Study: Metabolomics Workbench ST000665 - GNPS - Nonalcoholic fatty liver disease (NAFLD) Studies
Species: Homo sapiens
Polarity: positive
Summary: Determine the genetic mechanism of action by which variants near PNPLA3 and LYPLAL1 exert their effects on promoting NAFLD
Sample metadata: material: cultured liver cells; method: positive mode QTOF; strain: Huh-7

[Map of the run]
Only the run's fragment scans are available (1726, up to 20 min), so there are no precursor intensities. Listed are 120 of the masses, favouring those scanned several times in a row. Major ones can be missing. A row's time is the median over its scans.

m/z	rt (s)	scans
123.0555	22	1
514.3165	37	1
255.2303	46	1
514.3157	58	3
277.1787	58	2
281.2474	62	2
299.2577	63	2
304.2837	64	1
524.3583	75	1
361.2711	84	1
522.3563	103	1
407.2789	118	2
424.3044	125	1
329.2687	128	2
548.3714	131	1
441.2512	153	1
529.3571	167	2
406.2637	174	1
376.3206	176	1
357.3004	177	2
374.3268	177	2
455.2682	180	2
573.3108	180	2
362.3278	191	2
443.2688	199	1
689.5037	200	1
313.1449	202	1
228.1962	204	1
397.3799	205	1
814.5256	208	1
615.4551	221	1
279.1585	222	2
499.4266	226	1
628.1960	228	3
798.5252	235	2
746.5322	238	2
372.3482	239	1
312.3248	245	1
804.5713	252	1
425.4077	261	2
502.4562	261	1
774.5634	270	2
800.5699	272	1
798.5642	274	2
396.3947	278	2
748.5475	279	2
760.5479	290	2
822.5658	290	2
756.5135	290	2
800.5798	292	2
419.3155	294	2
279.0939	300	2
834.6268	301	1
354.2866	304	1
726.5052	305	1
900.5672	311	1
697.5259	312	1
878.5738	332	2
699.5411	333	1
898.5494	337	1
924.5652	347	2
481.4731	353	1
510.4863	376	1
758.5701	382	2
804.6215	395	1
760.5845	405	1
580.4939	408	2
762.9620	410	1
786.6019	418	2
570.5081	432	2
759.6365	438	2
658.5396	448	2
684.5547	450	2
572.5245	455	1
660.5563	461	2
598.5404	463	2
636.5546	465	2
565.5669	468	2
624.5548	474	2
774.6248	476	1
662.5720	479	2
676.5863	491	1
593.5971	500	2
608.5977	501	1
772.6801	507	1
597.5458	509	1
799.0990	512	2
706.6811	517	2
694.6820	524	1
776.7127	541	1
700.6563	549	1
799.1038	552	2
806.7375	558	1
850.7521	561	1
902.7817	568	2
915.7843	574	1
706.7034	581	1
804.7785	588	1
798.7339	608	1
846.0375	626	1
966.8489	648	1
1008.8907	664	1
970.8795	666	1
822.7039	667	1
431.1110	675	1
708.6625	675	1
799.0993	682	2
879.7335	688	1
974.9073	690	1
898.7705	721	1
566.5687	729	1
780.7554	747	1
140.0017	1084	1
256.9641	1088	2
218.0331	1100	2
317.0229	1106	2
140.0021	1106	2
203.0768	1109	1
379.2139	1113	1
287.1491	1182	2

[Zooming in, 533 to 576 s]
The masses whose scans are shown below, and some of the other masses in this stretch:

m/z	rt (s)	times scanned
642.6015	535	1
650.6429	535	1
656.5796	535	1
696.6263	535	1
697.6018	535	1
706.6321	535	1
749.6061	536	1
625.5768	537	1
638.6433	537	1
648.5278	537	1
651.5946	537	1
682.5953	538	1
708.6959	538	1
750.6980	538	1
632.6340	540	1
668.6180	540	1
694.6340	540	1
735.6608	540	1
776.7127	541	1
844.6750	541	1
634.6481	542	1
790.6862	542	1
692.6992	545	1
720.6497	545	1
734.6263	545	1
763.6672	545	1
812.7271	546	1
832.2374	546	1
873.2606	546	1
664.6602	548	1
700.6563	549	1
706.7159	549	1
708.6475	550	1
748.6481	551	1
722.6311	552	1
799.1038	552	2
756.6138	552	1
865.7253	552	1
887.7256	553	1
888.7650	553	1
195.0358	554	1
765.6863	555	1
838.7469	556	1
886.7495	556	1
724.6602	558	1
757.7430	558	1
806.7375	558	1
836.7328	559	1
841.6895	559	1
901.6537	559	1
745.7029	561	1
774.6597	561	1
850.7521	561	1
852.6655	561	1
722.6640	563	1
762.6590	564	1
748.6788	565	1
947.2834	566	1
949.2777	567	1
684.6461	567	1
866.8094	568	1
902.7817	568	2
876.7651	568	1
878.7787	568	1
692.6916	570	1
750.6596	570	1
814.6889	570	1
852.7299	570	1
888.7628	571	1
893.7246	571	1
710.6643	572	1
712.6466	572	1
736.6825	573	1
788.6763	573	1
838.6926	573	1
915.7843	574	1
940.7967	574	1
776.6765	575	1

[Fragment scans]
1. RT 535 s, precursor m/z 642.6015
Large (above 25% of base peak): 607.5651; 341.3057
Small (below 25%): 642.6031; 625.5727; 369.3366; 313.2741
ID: diacylglycerol; DG 36:0; C39H76O5; [M+NH4]+. Sum composition; the individual chains are not resolved.
Peak formulas, by exact mass:
  313.2741 C19H37O3+
  341.3057 C21H41O3+
  369.3366 C23H45O3+
  607.5651 C39H75O4+
  642.6031 precursor

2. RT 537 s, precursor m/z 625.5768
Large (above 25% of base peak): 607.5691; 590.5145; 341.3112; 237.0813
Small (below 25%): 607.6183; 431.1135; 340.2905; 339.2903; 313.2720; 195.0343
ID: Elutes with scan 1, and the two masses fit one molecule, C39H76O5, as [M+NH4]+ there and [M+H]+ here. That would make the ion C39H77O5+.

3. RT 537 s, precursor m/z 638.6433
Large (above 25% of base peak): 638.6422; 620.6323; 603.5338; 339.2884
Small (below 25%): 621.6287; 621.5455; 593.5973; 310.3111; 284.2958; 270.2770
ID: Likely formula C41H83NO3 ([M+H]+, ion C41H84NO3+). (p = 0.97). Likely class: Sphingolipids.
Peak formulas, by exact mass:
  284.2958 C18H38NO+
  310.3111 C20H40NO+
  339.2884 C21H39O3+
  620.6323 C41H82NO2+
  638.6422 precursor

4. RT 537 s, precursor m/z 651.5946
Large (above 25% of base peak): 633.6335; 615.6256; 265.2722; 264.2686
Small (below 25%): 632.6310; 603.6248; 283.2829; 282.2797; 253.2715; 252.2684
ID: Best ion formula, uncertain: C41H79O5+. This ion alone may not settle the call. Much of the strong signal is not assigned to this ion.

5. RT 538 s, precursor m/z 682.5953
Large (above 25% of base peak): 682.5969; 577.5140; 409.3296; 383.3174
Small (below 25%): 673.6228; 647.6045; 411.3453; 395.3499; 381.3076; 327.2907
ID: Ion formula C41H80NO6+; adduct and structure open.

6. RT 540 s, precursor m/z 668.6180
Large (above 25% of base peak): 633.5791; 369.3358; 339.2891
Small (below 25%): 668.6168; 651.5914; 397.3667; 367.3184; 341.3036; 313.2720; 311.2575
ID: DG 18:1_20:0, C41H78O5, [M+NH4]+; diacylglycerol by its class-specific fragments. Double-bond positions are not determined.
Peak formulas, by exact mass:
  339.2891 C21H39O3+
  369.3358 C23H45O3+
  397.3667 C25H49O3+
  633.5791 C41H77O4+
  651.5914 C41H79O5+
  668.6168 precursor

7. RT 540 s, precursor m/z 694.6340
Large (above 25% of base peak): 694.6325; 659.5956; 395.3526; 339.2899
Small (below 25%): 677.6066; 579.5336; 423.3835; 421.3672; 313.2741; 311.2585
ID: DG 18:1_22:1, C43H80O5, [M+NH4]+; diacylglycerol by its class-specific fragments. Chain lengths come from the fragments; sn-positions and double-bond positions are open.
Peak formulas, by exact mass:
  311.2585 C19H35O3+
  339.2899 C21H39O3+
  395.3526 C25H47O3+
  423.3835 C27H51O3+
  659.5956 C43H79O4+
  677.6066 C43H81O5+
  694.6325 precursor

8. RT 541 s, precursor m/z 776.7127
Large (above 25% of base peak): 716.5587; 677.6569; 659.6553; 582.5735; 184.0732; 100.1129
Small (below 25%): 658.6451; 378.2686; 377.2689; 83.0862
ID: By mass alone: 100.1129 C6H14N+, 83.0862 C6H11+. No formula scored well. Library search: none.

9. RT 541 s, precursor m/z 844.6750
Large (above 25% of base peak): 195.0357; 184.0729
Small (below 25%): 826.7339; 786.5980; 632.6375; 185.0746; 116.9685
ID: Level 3: PC 40:1 | C48H94NO8P | [M+H]+. Sum composition; the individual chains are not resolved.
Peak formulas, by exact mass:
  184.0729 C5H15NO4P+
  632.6375 C42H82NO2+
  786.5980 C44H85NO8P+

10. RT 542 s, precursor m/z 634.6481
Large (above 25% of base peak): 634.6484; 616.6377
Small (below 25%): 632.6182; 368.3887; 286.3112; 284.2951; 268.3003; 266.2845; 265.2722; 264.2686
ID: Ion formula C42H84NO2+; adduct and structure open. (p = 1.00).
Peak formulas, by exact mass:
  266.2845 C18H36N+
  268.3003 C18H38N+
  284.2951 C18H38NO+
  368.3887 C24H50NO+
  616.6377 C42H82NO+
  634.6484 precursor

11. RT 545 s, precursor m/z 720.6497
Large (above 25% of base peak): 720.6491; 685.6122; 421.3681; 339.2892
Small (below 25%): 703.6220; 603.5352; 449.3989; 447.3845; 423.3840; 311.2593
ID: Lipid: DG 18:1_24:2 (C45H82O5, [M+NH4]+).
Peak formulas, by exact mass:
  311.2593 C19H35O3+
  339.2892 C21H39O3+
  421.3681 C27H49O3+
  423.3840 C27H51O3+
  447.3845 C29H51O3+
  449.3989 C29H53O3+
  603.5352 C39H71O4+
  685.6122 C45H81O4+
  703.6220 C45H83O5+
  720.6491 precursor

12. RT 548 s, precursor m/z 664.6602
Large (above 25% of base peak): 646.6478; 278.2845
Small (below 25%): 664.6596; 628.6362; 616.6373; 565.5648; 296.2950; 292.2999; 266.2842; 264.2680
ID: Ion formula C43H86NO3+; adduct and structure open. (p = 1.00). Likely class: Sphingolipids.
Peak formulas, by exact mass:
  264.2680 C18H34N+
  278.2845 C19H36N+
  292.2999 C20H38N+
  296.2950 C19H38NO+
  628.6362 C43H82NO+
  646.6478 C43H84NO2+
  664.6596 precursor

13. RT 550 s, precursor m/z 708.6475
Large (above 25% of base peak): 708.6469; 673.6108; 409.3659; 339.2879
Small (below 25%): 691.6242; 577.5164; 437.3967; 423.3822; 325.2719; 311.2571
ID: The fragments point to diacylglycerol: DG 18:1_23:1, C44H82O5, [M+NH4]+.
Peak formulas, by exact mass:
  311.2571 C19H35O3+
  339.2879 C21H39O3+
  409.3659 C26H49O3+
  423.3822 C27H51O3+
  437.3967 C28H53O3+
  577.5164 C37H69O4+
  673.6108 C44H81O4+
  691.6242 C44H83O5+
  708.6469 precursor

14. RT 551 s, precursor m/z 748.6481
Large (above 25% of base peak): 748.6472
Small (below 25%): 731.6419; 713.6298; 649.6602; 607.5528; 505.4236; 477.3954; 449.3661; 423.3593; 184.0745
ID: Formula only (level 4): ion C46H86NO6+; adduct uncertain.
Peak formulas, by exact mass:
  449.3661 C28H49O4+
  477.3954 C30H53O4+
  505.4236 C32H57O4+
  713.6298 C46H83NO4+•
  731.6419 C46H85NO5+•
  748.6472 precursor

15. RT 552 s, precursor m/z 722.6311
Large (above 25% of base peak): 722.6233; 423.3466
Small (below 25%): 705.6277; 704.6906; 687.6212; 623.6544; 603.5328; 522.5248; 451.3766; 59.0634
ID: The ion is best explained as C44H84NO6+.
Peak formulas, by exact mass:
  423.3466 C26H47O4+
  451.3766 C28H51O4+
  522.5248 C34H68NO2+
  603.5328 C39H71O4+
  687.6212 C44H81NO4+•
  722.6233 precursor

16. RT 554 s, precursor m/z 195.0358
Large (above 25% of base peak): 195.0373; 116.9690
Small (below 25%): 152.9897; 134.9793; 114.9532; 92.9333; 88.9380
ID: Likely inorganic or metal-containing ion. (p = 0.80)

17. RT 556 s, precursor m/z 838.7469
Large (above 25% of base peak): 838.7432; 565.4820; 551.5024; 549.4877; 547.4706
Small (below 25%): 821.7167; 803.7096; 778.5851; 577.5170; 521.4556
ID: Losses from the precursor: H2O + NH3 to 803.7096. No formula scored well. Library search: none. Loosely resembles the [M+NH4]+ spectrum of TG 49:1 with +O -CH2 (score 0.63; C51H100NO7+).

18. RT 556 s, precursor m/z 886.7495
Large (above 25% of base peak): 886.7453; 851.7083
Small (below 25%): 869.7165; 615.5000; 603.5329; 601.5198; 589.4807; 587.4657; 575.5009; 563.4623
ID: Best ion formula, uncertain: C55H100NO7+.
Peak formulas, by exact mass:
  575.5009 C37H67O4+
  587.4657 C37H63O5+
  589.4807 C37H65O5+
  601.5198 C39H69O4+
  603.5329 C39H71O4+
  615.5000 C39H67O5+
  851.7083 C55H95O6+
  886.7453 precursor

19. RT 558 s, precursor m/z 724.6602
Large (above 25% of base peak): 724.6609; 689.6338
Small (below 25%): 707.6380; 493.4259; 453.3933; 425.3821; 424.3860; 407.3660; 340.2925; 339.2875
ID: Best ion formula, uncertain: C48H86NO3+.

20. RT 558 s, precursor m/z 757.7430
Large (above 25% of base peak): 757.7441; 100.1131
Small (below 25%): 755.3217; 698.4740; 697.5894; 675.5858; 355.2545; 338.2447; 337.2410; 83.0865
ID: By mass alone: 100.1131 C6H14N+, 83.0865 C6H11+. No formula scored well. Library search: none.

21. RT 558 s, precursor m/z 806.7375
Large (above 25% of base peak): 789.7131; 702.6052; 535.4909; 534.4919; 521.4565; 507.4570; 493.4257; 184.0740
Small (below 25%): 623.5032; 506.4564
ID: Losses from the precursor: NH3 to 789.7131. No formula scored well. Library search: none.

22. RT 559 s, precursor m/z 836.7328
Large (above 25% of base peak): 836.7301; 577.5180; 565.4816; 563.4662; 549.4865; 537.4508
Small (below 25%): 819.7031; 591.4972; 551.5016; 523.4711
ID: Likely formula C51H94O7 ([M+NH4]+, ion C51H98NO7+). (p = 0.98). Likely class: Glycerolipids.
Peak formulas, by exact mass:
  523.4711 C33H63O4+
  537.4508 C33H61O5+
  549.4865 C35H65O4+
  551.5016 C35H67O4+
  563.4662 C35H63O5+
  565.4816 C35H65O5+
  577.5180 C37H69O4+
  591.4972 C37H67O5+
  819.7031 C51H95O7+
  836.7301 precursor

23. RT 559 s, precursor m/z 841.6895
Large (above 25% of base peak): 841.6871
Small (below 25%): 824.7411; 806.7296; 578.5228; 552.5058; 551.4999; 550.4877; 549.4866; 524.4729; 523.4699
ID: Comes out with scan 22, and the two masses fit one molecule, C51H94O7, as [M+NH4]+ there and [M+Na]+ here. That would make the ion C51H94NaO7+.

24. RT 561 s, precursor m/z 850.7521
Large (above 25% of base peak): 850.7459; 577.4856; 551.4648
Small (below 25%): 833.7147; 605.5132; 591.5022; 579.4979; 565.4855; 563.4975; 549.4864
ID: Best ion formula, uncertain: C52H100NO7+. (p = 0.80). Likely class: Glycerolipids.
Peak formulas, by exact mass:
  549.4864 C35H65O4+
  551.4648 C34H63O5+
  565.4855 C35H65O5+
  577.4856 C36H65O5+
  579.4979 C36H67O5+
  591.5022 C37H67O5+
  605.5132 C38H69O5+
  850.7459 precursor

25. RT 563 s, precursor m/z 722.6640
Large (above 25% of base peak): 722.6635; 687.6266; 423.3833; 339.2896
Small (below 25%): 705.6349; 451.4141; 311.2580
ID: diacylglycerol; DG 18:1_24:1; C45H84O5; [M+NH4]+.
Peak formulas, by exact mass:
  311.2580 C19H35O3+
  339.2896 C21H39O3+
  423.3833 C27H51O3+
  451.4141 C29H55O3+
  687.6266 C45H83O4+
  722.6635 precursor

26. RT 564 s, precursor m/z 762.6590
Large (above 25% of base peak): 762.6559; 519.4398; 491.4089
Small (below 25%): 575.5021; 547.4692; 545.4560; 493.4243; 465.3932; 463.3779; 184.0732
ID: [M+NH4]+ of TG 44:3, C47H84O6 (rule-based lipid annotation). Sum composition; the individual chains are not resolved.
Peak formulas, by exact mass:
  463.3779 C29H51O4+
  465.3932 C29H53O4+
  491.4089 C31H55O4+
  493.4243 C31H57O4+
  519.4398 C33H59O4+
  545.4560 C35H61O4+
  575.5021 C37H67O4+
  762.6559 precursor

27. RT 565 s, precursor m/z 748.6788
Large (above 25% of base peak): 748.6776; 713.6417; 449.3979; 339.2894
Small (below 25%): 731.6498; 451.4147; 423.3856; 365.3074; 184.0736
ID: Lipid: DG 18:1_26:2 (C47H86O5, [M+NH4]+). Chain lengths come from the fragments; sn-positions and double-bond positions are open.
Peak formulas, by exact mass:
  339.2894 C21H39O3+
  449.3979 C29H53O3+
  713.6417 C47H85O4+
  748.6776 precursor

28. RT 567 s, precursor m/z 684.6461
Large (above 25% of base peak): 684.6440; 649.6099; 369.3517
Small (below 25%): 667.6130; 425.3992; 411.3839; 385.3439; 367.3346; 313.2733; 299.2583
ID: Losses from the precursor: H2O + NH3 to 649.6099. Tentative formulas, best first: C42H86NO5+ 0.33. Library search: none.

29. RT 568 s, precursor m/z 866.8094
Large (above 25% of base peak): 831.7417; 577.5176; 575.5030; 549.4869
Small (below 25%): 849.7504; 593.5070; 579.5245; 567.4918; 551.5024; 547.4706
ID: Best ion formula, uncertain: C54H108NO6+. Much of the strong signal is not assigned to this ion.

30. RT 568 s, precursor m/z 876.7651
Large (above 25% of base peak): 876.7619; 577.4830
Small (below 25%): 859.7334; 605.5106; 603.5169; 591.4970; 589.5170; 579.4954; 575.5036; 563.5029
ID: Ion formula C54H102NO7+; adduct and structure open. (p = 0.95). Likely class: Glycerolipids.
Peak formulas, by exact mass:
  563.5029 C36H67O4+
  575.5036 C37H67O4+
  577.4830 C36H65O5+
  579.4954 C36H67O5+
  589.5170 C38H69O4+
  591.4970 C37H67O5+
  603.5169 C35H71O7+
  876.7619 precursor

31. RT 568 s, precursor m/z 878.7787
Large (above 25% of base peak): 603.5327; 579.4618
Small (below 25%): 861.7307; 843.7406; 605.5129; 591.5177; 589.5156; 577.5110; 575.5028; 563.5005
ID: Best ion formula, uncertain: C54H104NO7+.
Peak formulas, by exact mass:
  575.5028 C37H67O4+
  577.5110 C36H67NO4+•
  579.4618 C35H63O6+
  591.5177 C34H71O7+
  603.5327 C39H71O4+
  605.5129 C38H69O5+
  843.7406 C54H99O6+

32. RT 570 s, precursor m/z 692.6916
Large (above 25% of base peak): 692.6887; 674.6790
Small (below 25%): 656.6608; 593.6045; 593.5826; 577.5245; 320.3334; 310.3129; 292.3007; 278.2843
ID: Probably Cer 45:1;O2, C45H89NO3, as [M+H]+. (p = 0.89).
Peak formulas, by exact mass:
  278.2843 C19H36N+
  292.3007 C20H38N+
  310.3129 C20H40NO+
  320.3334 C22H42N+
  593.6045 C43H77+
  674.6790 C45H88NO2+
  692.6887 precursor

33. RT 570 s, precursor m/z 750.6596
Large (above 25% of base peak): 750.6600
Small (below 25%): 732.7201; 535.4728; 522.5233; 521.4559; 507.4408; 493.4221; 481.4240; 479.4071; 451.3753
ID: Ion formula C46H88NO6+; adduct and structure open. (p = 0.99). Likely class: Glycerolipids.
Peak formulas, by exact mass:
  479.4071 C30H55O4+
  481.4240 C30H57O4+
  507.4408 C32H59O4+
  521.4559 C33H61O4+
  522.5233 C34H68NO2+
  535.4728 C34H63O4+
  750.6600 precursor

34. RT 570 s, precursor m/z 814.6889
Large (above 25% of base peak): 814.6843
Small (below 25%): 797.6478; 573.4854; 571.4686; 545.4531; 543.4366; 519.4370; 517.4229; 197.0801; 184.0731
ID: [M+NH4]+ of TG 48:5, C51H88O6 (rule-based lipid annotation). Only the total of carbons and double bonds is known.
Peak formulas, by exact mass:
  197.0801 C10H13O4+
  517.4229 C33H57O4+
  573.4854 C37H65O4+
  814.6843 precursor

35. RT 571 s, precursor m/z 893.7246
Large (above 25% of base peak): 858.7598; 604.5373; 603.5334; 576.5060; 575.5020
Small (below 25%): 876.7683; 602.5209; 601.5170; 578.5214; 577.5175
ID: Best ion formula, uncertain: C55H98NaO7+.

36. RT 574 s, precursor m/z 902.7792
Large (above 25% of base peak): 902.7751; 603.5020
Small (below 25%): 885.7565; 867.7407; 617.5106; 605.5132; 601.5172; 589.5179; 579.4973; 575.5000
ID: Losses from the precursor: NH3 to 885.7565, H2O + NH3 to 867.7407. No formula scored well. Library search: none. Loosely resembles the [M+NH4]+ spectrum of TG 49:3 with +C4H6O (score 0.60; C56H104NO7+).

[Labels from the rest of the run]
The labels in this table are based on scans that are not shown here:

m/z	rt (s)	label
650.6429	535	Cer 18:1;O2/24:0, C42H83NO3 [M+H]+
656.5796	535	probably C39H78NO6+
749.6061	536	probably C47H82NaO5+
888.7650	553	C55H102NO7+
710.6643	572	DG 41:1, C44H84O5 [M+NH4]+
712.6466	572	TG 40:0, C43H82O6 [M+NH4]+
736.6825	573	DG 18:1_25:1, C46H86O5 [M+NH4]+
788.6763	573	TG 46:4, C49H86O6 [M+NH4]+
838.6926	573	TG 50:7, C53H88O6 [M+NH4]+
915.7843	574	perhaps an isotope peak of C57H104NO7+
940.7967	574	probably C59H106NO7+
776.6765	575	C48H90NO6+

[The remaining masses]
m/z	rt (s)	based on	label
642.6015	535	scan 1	DG 36:0, C39H76O5 [M+NH4]+
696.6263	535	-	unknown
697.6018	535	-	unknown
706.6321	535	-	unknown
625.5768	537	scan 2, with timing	probably [M+H]+ of the molecule that gives 642.6015 (DG 36:0)
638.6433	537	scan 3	probably C41H83NO3 [M+H]+
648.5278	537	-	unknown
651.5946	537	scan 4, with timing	probably [M+H]+ of the molecule that gives 668.6180 (DG 18:1_20:0)
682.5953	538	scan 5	probably C41H80NO6+
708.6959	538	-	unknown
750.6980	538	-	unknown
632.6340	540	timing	probably [M+H-H2O]+ of the molecule that gives 650.6429 (Cer 18:1;O2/24:0)
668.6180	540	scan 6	DG 18:1_20:0, C41H78O5 [M+NH4]+
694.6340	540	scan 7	DG 18:1_22:1, C43H80O5 [M+NH4]+
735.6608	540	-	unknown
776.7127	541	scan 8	unknown
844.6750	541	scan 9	PC 40:1, C48H94NO8P [M+H]+
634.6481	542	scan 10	C42H84NO2+
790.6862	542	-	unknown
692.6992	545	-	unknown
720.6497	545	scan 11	DG 18:1_24:2, C45H82O5 [M+NH4]+
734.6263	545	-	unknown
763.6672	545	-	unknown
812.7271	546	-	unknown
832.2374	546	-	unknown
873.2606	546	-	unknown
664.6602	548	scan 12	C43H86NO3+
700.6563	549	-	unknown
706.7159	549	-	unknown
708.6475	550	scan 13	DG 18:1_23:1, C44H82O5 [M+NH4]+
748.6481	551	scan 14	C46H86NO6+
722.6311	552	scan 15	C44H84NO6+
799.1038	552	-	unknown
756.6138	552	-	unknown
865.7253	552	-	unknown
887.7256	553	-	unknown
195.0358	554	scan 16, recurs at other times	probably an inorganic or metal-containing ion (perhaps background, or a peak's tail)
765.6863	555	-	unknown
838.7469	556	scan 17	unknown
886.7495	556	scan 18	tentatively C55H100NO7+
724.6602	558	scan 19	tentatively C48H86NO3+
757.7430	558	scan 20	unknown
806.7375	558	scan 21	unknown
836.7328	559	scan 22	probably C51H94O7 [M+NH4]+
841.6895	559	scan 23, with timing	probably [M+Na]+ of the molecule that gives 836.7328 (C51H94O7)
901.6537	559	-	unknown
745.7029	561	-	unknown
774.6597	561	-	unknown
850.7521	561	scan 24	tentatively C52H100NO7+
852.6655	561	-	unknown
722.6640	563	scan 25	DG 18:1_24:1, C45H84O5 [M+NH4]+
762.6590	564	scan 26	TG 44:3, C47H84O6 [M+NH4]+
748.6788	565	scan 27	DG 18:1_26:2, C47H86O5 [M+NH4]+
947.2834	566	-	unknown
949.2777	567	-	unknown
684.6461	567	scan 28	unknown
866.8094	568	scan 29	tentatively C54H108NO6+ (the spectrum may be mixed)
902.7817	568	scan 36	unknown
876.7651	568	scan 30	C54H102NO7+
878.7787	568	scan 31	tentatively C54H104NO7+
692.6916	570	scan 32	likely Cer 45:1;O2, C45H89NO3 [M+H]+
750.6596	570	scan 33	C46H88NO6+
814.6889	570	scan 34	TG 48:5, C51H88O6 [M+NH4]+
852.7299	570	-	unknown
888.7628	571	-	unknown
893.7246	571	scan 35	tentatively C55H98NaO7+

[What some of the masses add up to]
- At 535 s, 2 masses probably come from one molecule, DG 36:0 (C39H76O5): 642.6015 [M+NH4]+ and 625.5768 [M+H]+.
- At 535 s, 2 masses probably come from one molecule, Cer 18:1;O2/24:0 (C42H83NO3): 650.6429 [M+H]+ and 632.6340 [M+H-H2O]+.
- At 540 s, 2 masses probably come from one molecule, DG 18:1_20:0 (C41H78O5): 668.6180 [M+NH4]+ and 651.5946 [M+H]+.
- At 559 s, 2 masses probably come from one molecule, C51H94O7: 836.7328 [M+NH4]+ and 841.6895 [M+Na]+.